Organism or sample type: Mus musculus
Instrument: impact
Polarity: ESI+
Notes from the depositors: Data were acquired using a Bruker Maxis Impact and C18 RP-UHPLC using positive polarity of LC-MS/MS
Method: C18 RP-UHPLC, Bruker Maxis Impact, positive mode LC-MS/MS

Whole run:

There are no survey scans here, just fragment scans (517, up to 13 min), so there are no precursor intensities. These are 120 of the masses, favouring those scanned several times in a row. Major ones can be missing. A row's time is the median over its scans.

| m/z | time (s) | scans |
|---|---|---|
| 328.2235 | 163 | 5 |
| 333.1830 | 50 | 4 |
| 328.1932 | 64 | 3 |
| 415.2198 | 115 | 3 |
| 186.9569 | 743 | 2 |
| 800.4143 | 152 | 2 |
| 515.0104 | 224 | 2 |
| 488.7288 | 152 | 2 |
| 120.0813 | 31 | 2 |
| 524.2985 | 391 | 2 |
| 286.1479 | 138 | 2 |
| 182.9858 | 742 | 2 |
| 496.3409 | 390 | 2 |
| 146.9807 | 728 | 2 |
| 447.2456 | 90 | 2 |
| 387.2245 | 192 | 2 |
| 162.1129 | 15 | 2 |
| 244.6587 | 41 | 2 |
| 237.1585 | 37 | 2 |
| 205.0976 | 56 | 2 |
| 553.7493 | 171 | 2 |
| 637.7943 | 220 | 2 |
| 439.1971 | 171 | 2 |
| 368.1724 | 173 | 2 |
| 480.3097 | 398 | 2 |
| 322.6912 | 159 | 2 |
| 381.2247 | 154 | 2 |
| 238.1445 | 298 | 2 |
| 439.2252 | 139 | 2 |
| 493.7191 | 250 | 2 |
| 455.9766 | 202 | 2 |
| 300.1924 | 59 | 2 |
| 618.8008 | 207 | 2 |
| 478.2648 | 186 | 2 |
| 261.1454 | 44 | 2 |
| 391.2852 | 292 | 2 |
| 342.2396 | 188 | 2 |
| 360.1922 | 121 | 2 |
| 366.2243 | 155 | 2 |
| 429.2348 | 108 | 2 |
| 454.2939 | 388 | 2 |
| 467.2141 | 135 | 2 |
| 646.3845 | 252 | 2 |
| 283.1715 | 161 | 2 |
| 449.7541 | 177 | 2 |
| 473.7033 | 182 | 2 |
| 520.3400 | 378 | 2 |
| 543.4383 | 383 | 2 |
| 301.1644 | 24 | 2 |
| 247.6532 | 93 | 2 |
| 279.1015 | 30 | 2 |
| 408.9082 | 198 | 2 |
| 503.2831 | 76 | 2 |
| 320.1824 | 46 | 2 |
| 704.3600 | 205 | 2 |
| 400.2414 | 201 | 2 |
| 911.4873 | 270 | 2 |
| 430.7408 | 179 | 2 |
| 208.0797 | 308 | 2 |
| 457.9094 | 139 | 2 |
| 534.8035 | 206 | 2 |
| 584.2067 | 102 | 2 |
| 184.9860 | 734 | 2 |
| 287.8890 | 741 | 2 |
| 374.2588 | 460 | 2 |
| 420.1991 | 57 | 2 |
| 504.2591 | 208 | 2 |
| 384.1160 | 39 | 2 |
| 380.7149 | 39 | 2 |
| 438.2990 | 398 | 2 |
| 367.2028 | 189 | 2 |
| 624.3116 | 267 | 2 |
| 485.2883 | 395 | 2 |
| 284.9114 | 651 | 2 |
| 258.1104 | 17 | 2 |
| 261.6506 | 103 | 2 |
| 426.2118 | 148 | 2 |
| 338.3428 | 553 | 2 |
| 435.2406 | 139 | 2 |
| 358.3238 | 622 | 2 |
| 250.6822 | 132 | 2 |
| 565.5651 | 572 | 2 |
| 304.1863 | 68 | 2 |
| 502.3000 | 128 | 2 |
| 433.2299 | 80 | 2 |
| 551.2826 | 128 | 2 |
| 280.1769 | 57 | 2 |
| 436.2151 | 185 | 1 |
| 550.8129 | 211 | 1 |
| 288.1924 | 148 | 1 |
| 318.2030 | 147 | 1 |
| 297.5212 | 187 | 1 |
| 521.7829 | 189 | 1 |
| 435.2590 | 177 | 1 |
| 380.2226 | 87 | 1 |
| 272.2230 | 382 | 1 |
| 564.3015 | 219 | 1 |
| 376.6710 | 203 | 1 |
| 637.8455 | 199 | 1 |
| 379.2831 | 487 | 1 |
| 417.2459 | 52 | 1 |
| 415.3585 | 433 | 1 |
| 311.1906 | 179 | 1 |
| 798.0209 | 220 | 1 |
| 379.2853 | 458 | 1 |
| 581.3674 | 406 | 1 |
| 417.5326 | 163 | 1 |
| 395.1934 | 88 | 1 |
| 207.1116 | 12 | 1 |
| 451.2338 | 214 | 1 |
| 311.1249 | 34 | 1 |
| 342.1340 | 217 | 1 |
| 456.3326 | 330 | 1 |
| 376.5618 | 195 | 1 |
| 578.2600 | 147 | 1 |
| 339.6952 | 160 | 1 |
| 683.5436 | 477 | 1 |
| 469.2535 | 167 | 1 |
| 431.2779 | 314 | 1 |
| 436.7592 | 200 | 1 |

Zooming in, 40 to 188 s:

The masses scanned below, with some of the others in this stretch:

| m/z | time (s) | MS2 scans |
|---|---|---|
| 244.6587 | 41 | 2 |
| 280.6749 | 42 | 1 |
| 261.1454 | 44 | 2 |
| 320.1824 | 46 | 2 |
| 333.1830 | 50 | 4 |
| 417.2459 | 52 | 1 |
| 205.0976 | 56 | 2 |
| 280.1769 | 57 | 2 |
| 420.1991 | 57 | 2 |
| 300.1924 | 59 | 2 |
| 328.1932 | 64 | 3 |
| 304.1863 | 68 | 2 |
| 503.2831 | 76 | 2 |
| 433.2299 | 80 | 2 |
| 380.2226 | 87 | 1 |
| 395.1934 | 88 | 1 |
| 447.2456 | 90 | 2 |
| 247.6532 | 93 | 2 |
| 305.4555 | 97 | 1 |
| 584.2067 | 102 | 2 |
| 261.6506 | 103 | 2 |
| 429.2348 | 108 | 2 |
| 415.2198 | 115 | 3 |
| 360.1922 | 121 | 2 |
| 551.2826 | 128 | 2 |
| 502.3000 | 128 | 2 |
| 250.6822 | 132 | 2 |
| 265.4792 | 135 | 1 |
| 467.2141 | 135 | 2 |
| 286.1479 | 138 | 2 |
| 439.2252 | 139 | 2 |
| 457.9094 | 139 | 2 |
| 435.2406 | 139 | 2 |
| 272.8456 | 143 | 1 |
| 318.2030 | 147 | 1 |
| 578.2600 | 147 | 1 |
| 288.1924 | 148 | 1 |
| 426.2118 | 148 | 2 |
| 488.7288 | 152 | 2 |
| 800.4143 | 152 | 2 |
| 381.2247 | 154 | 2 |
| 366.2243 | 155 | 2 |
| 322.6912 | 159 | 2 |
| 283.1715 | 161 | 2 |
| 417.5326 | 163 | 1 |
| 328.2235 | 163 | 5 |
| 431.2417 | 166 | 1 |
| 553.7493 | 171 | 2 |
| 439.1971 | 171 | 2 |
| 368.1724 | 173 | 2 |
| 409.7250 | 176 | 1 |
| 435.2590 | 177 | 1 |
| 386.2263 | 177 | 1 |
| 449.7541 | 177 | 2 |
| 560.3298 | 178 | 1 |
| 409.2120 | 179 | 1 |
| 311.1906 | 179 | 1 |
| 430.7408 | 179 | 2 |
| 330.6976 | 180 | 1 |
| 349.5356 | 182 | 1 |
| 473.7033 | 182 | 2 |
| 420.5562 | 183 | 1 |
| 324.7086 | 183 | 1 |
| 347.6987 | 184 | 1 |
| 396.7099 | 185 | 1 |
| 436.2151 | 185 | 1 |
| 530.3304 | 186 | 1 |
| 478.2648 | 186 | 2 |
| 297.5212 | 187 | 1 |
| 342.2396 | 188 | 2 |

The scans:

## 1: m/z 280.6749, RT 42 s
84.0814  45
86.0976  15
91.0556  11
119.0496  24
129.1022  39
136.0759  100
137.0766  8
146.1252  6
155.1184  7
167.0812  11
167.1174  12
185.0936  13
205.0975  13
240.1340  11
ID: Not annotated.

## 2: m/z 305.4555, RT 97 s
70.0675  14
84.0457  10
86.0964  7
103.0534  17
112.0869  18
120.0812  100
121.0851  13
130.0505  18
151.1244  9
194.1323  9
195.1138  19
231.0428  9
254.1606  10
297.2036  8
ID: Low-mass fragments fit 86.0964 C5H12N+.

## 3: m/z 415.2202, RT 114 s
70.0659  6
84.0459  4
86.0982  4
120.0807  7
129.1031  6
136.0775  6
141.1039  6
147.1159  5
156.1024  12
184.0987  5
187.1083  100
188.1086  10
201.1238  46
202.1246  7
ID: C18H31N4O7+; most likely C18H30N4O7 as [M+H]+. No structure assigned. Class: Polypeptides.
Peak formulas, by exact mass: 70.0659 = C4H8N+; 156.1024 = C8H14NO2+; 187.1083 = C8H15N2O3+; 188.1086 = C12H14NO+; 201.1238 = C9H17N2O3+
Possible structures for C18H30N4O7 [M+H]+ (probability): CCC(C)C(NC(=O)C(N)CC(=O)O)C(=O)N1CCCC1C(=O)NC(C)C(=O)O (in silico) 0.08; CC(C)CC(NC(=O)C(N)CC(=O)O)C(=O)N1CCCC1C(=O)NC(C)C(=O)O (in silico) 0.04; other 0.88

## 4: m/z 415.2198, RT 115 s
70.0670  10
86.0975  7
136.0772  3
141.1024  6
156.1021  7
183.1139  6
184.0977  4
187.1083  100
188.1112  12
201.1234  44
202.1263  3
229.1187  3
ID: C18H31N4O7+; most likely C18H30N4O7 as [M+H]+. No structure assigned. Class: Polypeptides.
Peak formulas, by exact mass: 86.0975 = C5H12N+; 141.1024 = C7H13N2O+; 156.1021 = C8H14NO2+; 183.1139 = C9H15N2O2+; 184.0977 = C9H14NO3+; 187.1083 = C8H15N2O3+; 201.1234 = C9H17N2O3+
Possible structures for C18H30N4O7 [M+H]+ (probability): CCC(C)C(NC(=O)C(N)CC(=O)O)C(=O)N1CCCC1C(=O)NC(C)C(=O)O (in silico) 0.08; CC(C)CC(NC(=O)C(N)CC(=O)O)C(=O)N1CCCC1C(=O)NC(C)C(=O)O (in silico) 0.04; other 0.88

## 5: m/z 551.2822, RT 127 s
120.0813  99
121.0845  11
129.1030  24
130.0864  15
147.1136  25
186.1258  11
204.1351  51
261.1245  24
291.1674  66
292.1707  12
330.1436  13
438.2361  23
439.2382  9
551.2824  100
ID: C25H39N6O8+; most likely C25H38N6O8 as [M+H]+. No structure assigned. Class: Polypeptides.
Peak formulas, by exact mass: 130.0864 = C6H12NO2+; 147.1136 = C6H15N2O2+; 204.1351 = C8H18N3O3+; 261.1245 = C14H17N2O3+; 291.1674 = C11H23N4O5+; 438.2361 = C20H32N5O6+; 551.2824 = C25H39N6O8+ (precursor)
Possible structures for C25H38N6O8 [M+H]+ (probability): CC(=O)NC(C)C(=O)NC(Cc1ccccc1)C(=O)NC(CO)C(=O)NCC(=O)NC(CCCCN)C(=O)O (in silico) 0.21; other 0.79

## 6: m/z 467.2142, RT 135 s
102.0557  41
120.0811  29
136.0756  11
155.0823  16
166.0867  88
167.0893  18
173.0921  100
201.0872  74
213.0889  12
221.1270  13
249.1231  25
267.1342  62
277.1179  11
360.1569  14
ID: C21H31N4O8+; most likely C21H30N4O8 as [M+H]+. No structure assigned. Class: Polypeptides.
Peak formulas, by exact mass: 102.0557 = C4H8NO2+; 155.0823 = C7H11N2O2+; 166.0867 = C9H12NO2+; 173.0921 = C7H13N2O3+; 201.0872 = C8H13N2O4+; 267.1342 = C13H19N2O4+; 360.1569 = C18H22N3O5+
Possible structures for C21H30N4O8 [M+H]+ (probability): CC(N)C(=O)NC(CCC(=O)O)C(=O)NC(C(=O)NC(Cc1ccccc1)C(=O)O)C(C)O 0.22; other 0.78

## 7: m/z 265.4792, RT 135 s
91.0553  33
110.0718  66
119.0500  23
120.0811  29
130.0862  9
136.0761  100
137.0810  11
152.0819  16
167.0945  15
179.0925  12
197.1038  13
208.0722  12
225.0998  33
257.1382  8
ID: No annotation.

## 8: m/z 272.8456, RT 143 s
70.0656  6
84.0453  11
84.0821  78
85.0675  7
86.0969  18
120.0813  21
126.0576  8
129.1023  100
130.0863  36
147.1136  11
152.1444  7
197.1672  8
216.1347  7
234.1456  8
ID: Low-mass fragments fit 70.0656 C4H8N+.

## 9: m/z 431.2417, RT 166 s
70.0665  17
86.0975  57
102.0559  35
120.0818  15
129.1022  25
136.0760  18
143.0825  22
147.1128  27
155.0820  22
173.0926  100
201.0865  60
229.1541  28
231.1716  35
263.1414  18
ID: Low-mass fragments fit 173.0926 C7H13N2O3+, 155.0820 C7H11N2O2+, 147.1128 C6H15N2O2+, 143.0825 C6H11N2O2+, 102.0559 C4H8NO2+.

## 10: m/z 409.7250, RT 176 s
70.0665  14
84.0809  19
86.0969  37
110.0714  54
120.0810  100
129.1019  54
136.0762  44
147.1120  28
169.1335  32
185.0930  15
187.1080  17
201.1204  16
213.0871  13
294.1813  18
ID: Low-mass fragments fit 110.0714 C5H8N3+, 86.0969 C5H12N+, 84.0809 C5H10N+. Often a marker: 110.0714 (histidine immonium), 86.0969 (leucine or isoleucine immonium), 84.0809 (lysine or pipecolate immonium); isomers are possible.

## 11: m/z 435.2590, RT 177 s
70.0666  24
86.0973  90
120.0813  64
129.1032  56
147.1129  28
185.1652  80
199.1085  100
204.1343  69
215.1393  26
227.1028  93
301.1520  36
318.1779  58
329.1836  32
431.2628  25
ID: Low-mass fragments fit 147.1129 C6H15N2O2+, 86.0973 C5H12N+. Often a marker: 86.0973 (leucine or isoleucine immonium); isomers are possible.

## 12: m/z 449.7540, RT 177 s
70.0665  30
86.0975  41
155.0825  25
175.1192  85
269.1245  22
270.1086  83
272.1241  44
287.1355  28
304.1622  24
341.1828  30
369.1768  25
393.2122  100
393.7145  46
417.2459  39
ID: Low-mass fragments fit 155.0825 C7H11N2O2+.

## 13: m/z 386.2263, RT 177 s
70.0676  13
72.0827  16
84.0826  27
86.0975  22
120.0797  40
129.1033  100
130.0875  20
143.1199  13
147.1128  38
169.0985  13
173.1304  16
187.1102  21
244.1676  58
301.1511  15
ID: Low-mass fragments fit 147.1128 C6H15N2O2+.

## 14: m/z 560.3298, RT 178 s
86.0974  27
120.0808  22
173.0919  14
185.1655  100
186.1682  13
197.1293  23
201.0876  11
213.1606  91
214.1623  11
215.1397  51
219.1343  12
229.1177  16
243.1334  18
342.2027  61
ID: [M+H]+ of C25H45N5O9; a weak lead is CCC(C)C(NC(=O)C(NC(=O)C(CC(C)C)NC(=O)C(N)CCC(=O)O)C(C)C)C(=O)NC(CO)C(=O)O or something close to it.
Peak formulas, by exact mass: 86.0974 = C5H12N+; 173.0919 = C7H13N2O3+; 185.1655 = C10H21N2O+; 197.1293 = C10H17N2O2+; 201.0876 = C8H13N2O4+; 213.1606 = C11H21N2O2+; 215.1397 = C10H19N2O3+; 219.1343 = C9H19N2O4+; 229.1177 = C8H15N5O3+•; 243.1334 = C9H17N5O3+•; 342.2027 = C16H28N3O5+

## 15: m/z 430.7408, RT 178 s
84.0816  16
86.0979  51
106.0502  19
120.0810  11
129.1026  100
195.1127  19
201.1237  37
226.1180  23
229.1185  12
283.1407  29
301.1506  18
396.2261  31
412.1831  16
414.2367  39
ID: Low-mass fragments fit 106.0502 C3H8NO3+, 84.0816 C5H10N+. Often a marker: 84.0816 (lysine or pipecolate immonium); isomers are possible.

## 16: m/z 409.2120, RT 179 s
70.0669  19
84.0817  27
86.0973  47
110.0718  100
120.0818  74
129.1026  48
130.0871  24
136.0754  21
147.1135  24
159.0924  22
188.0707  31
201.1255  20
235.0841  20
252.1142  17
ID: Best ion formula, uncertain: C16H33N4O6S+. Another ion of the same compound would help confirm this.
Peak formulas, by exact mass: 84.0817 = C5H10N+; 86.0973 = C5H12N+; 110.0718 = C5H8N3+; 130.0871 = C6H12NO2+; 147.1135 = C6H15N2O2+; 159.0924 = C10H11N2+; 188.0707 = C11H10NO2+

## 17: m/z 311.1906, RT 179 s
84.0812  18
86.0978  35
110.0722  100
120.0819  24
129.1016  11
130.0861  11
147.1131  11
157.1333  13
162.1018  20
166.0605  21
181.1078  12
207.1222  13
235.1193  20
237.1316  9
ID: Low-mass fragments fit 84.0812 C5H10N+. Often a marker: 84.0812 (lysine or pipecolate immonium); isomers are possible.

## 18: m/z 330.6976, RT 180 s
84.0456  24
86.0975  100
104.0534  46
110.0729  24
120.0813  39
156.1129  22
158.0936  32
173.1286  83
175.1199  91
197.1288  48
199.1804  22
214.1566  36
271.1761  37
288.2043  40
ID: No confident match or formula.

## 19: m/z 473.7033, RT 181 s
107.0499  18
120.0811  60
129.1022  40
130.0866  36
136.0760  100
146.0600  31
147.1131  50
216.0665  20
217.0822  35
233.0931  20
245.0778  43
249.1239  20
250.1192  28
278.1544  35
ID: Low-mass fragments fit 147.1131 C6H15N2O2+, 130.0866 C6H12NO2+, 107.0499 C7H7O+.

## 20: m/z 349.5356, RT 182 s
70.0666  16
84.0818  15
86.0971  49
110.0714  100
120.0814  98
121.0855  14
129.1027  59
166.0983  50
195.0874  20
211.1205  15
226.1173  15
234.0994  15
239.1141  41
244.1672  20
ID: Low-mass fragments fit 110.0714 C5H8N3+, 86.0971 C5H12N+. Often a marker: 110.0714 (histidine immonium), 86.0971 (leucine or isoleucine immonium); isomers are possible.

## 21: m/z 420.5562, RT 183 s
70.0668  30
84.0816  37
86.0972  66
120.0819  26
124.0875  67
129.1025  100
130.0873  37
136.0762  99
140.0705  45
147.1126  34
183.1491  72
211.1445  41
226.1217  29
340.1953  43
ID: Low-mass fragments fit 130.0873 C6H12NO2+, 124.0875 C6H10N3+, 86.0972 C5H12N+, 84.0816 C5H10N+. Often a marker: 86.0972 (leucine or isoleucine immonium), 84.0816 (lysine or pipecolate immonium); isomers are possible.

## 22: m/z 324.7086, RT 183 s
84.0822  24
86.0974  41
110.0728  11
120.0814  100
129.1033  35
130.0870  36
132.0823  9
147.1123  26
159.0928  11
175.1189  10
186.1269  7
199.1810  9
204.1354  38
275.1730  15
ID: Unknown.

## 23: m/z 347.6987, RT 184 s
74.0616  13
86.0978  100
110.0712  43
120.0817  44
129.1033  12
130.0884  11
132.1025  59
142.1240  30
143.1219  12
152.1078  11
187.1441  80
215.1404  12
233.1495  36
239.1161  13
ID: Low-mass fragments fit 132.1025 C6H14NO2+, 110.0712 C5H8N3+. Often a marker: 110.0712 (histidine immonium); isomers are possible.

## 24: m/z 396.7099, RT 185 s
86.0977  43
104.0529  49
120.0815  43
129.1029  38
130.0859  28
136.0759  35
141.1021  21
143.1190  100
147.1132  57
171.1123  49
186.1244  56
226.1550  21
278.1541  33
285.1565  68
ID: Low-mass fragments fit 147.1132 C6H15N2O2+, 143.1190 C7H15N2O+.

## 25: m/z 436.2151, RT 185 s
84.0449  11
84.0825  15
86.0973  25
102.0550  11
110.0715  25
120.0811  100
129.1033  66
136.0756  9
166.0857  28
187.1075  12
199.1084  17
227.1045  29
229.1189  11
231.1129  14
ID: Low-mass fragments fit 110.0715 C5H8N3+, 102.0550 C4H8NO2+, 86.0973 C5H12N+, 84.0449 C4H6NO+. Often a marker: 110.0715 (histidine immonium), 86.0973 (leucine or isoleucine immonium); isomers are possible.

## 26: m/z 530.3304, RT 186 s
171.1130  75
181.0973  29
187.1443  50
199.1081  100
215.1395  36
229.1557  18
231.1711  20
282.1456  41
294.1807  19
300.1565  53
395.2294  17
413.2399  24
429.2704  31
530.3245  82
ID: No annotation.

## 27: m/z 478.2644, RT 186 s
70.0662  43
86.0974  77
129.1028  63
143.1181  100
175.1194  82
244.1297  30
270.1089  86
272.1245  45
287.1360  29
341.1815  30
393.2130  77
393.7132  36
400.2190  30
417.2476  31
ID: C21H37N5NaO6+; most likely C21H37N5O6 as [M+Na]+. No structure assigned. Another ion of the same compound would help confirm this.
Peak formulas, by exact mass: 70.0662 = C4H8N+; 86.0974 = C5H12N+; 143.1181 = C7H15N2O+; 175.1194 = C6H15N4O2+; 244.1297 = C10H18N3O4+; 270.1089 = C11H16N3O5+; 272.1245 = C11H18N3O5+; 287.1360 = C11H19N4O5+; 341.1815 = C13H26N4NaO5+; 400.2190 = C15H31N5NaO6+ loss of C6H6; 417.2476 = C20H34N4NaO4+ loss of CH3NO2

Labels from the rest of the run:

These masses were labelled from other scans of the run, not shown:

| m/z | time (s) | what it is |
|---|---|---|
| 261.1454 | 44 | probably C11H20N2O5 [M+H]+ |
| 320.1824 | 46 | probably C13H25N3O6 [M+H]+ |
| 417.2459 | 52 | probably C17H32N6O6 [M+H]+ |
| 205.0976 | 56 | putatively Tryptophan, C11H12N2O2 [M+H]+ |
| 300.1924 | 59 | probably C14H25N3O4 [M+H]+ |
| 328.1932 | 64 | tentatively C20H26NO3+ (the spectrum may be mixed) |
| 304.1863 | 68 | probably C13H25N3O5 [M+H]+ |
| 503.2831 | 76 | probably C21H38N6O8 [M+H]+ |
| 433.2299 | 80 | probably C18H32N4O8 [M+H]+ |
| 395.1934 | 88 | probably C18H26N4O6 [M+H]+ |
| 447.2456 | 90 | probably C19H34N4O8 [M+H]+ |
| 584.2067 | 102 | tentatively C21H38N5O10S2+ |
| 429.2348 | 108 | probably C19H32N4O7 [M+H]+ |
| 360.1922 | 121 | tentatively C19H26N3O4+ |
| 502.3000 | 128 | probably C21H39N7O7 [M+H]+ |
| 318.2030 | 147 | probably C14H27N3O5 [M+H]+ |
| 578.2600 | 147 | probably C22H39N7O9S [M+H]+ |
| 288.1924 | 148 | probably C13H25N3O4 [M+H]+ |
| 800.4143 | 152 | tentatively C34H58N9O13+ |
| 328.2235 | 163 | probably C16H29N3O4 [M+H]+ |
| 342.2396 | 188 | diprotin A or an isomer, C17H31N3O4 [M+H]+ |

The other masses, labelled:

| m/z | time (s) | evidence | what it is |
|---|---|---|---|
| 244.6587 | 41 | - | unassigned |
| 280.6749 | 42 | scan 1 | unassigned |
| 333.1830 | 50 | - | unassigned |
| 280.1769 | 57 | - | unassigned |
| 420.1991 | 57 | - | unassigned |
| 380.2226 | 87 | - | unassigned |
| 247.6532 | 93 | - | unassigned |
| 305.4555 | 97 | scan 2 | unassigned |
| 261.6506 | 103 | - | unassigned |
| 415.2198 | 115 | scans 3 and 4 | probably C18H30N4O7 [M+H]+ |
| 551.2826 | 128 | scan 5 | probably C25H38N6O8 [M+H]+ |
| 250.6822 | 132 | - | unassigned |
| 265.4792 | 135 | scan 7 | unassigned |
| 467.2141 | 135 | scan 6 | probably C21H30N4O8 [M+H]+ |
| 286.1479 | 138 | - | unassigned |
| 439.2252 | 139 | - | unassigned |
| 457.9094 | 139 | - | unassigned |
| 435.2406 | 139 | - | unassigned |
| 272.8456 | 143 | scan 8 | unassigned |
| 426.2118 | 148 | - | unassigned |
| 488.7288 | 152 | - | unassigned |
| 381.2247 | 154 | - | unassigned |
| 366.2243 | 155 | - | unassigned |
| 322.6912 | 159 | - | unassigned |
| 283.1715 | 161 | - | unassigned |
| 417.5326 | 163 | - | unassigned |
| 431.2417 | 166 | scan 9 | unassigned |
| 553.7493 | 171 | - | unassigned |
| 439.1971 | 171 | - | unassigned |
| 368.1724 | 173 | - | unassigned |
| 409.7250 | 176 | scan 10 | unassigned |
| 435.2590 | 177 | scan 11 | unassigned |
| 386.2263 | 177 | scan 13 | unassigned |
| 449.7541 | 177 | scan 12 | unassigned |
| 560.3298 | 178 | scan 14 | tentatively CCC(C)C(NC(=O)C(NC(=O)C(CC(C)C)NC(=O)C(N)CCC(=O)O)C(C)C)C(=O)NC(CO)C(=O)O or an isomer, C25H45N5O9 [M+H]+ |
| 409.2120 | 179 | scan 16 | tentatively C16H33N4O6S+ |
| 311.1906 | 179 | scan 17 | unassigned |
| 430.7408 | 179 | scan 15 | unassigned |
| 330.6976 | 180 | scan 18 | unassigned |
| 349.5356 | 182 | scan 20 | unassigned |
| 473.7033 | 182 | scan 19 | unassigned |
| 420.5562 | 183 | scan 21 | unassigned |
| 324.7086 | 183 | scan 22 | unassigned |
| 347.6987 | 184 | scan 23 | unassigned |
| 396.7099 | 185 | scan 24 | unassigned |
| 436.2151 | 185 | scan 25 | unassigned |
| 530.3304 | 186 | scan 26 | unassigned |
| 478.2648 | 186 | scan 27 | probably C21H37N5O6 [M+Na]+ |
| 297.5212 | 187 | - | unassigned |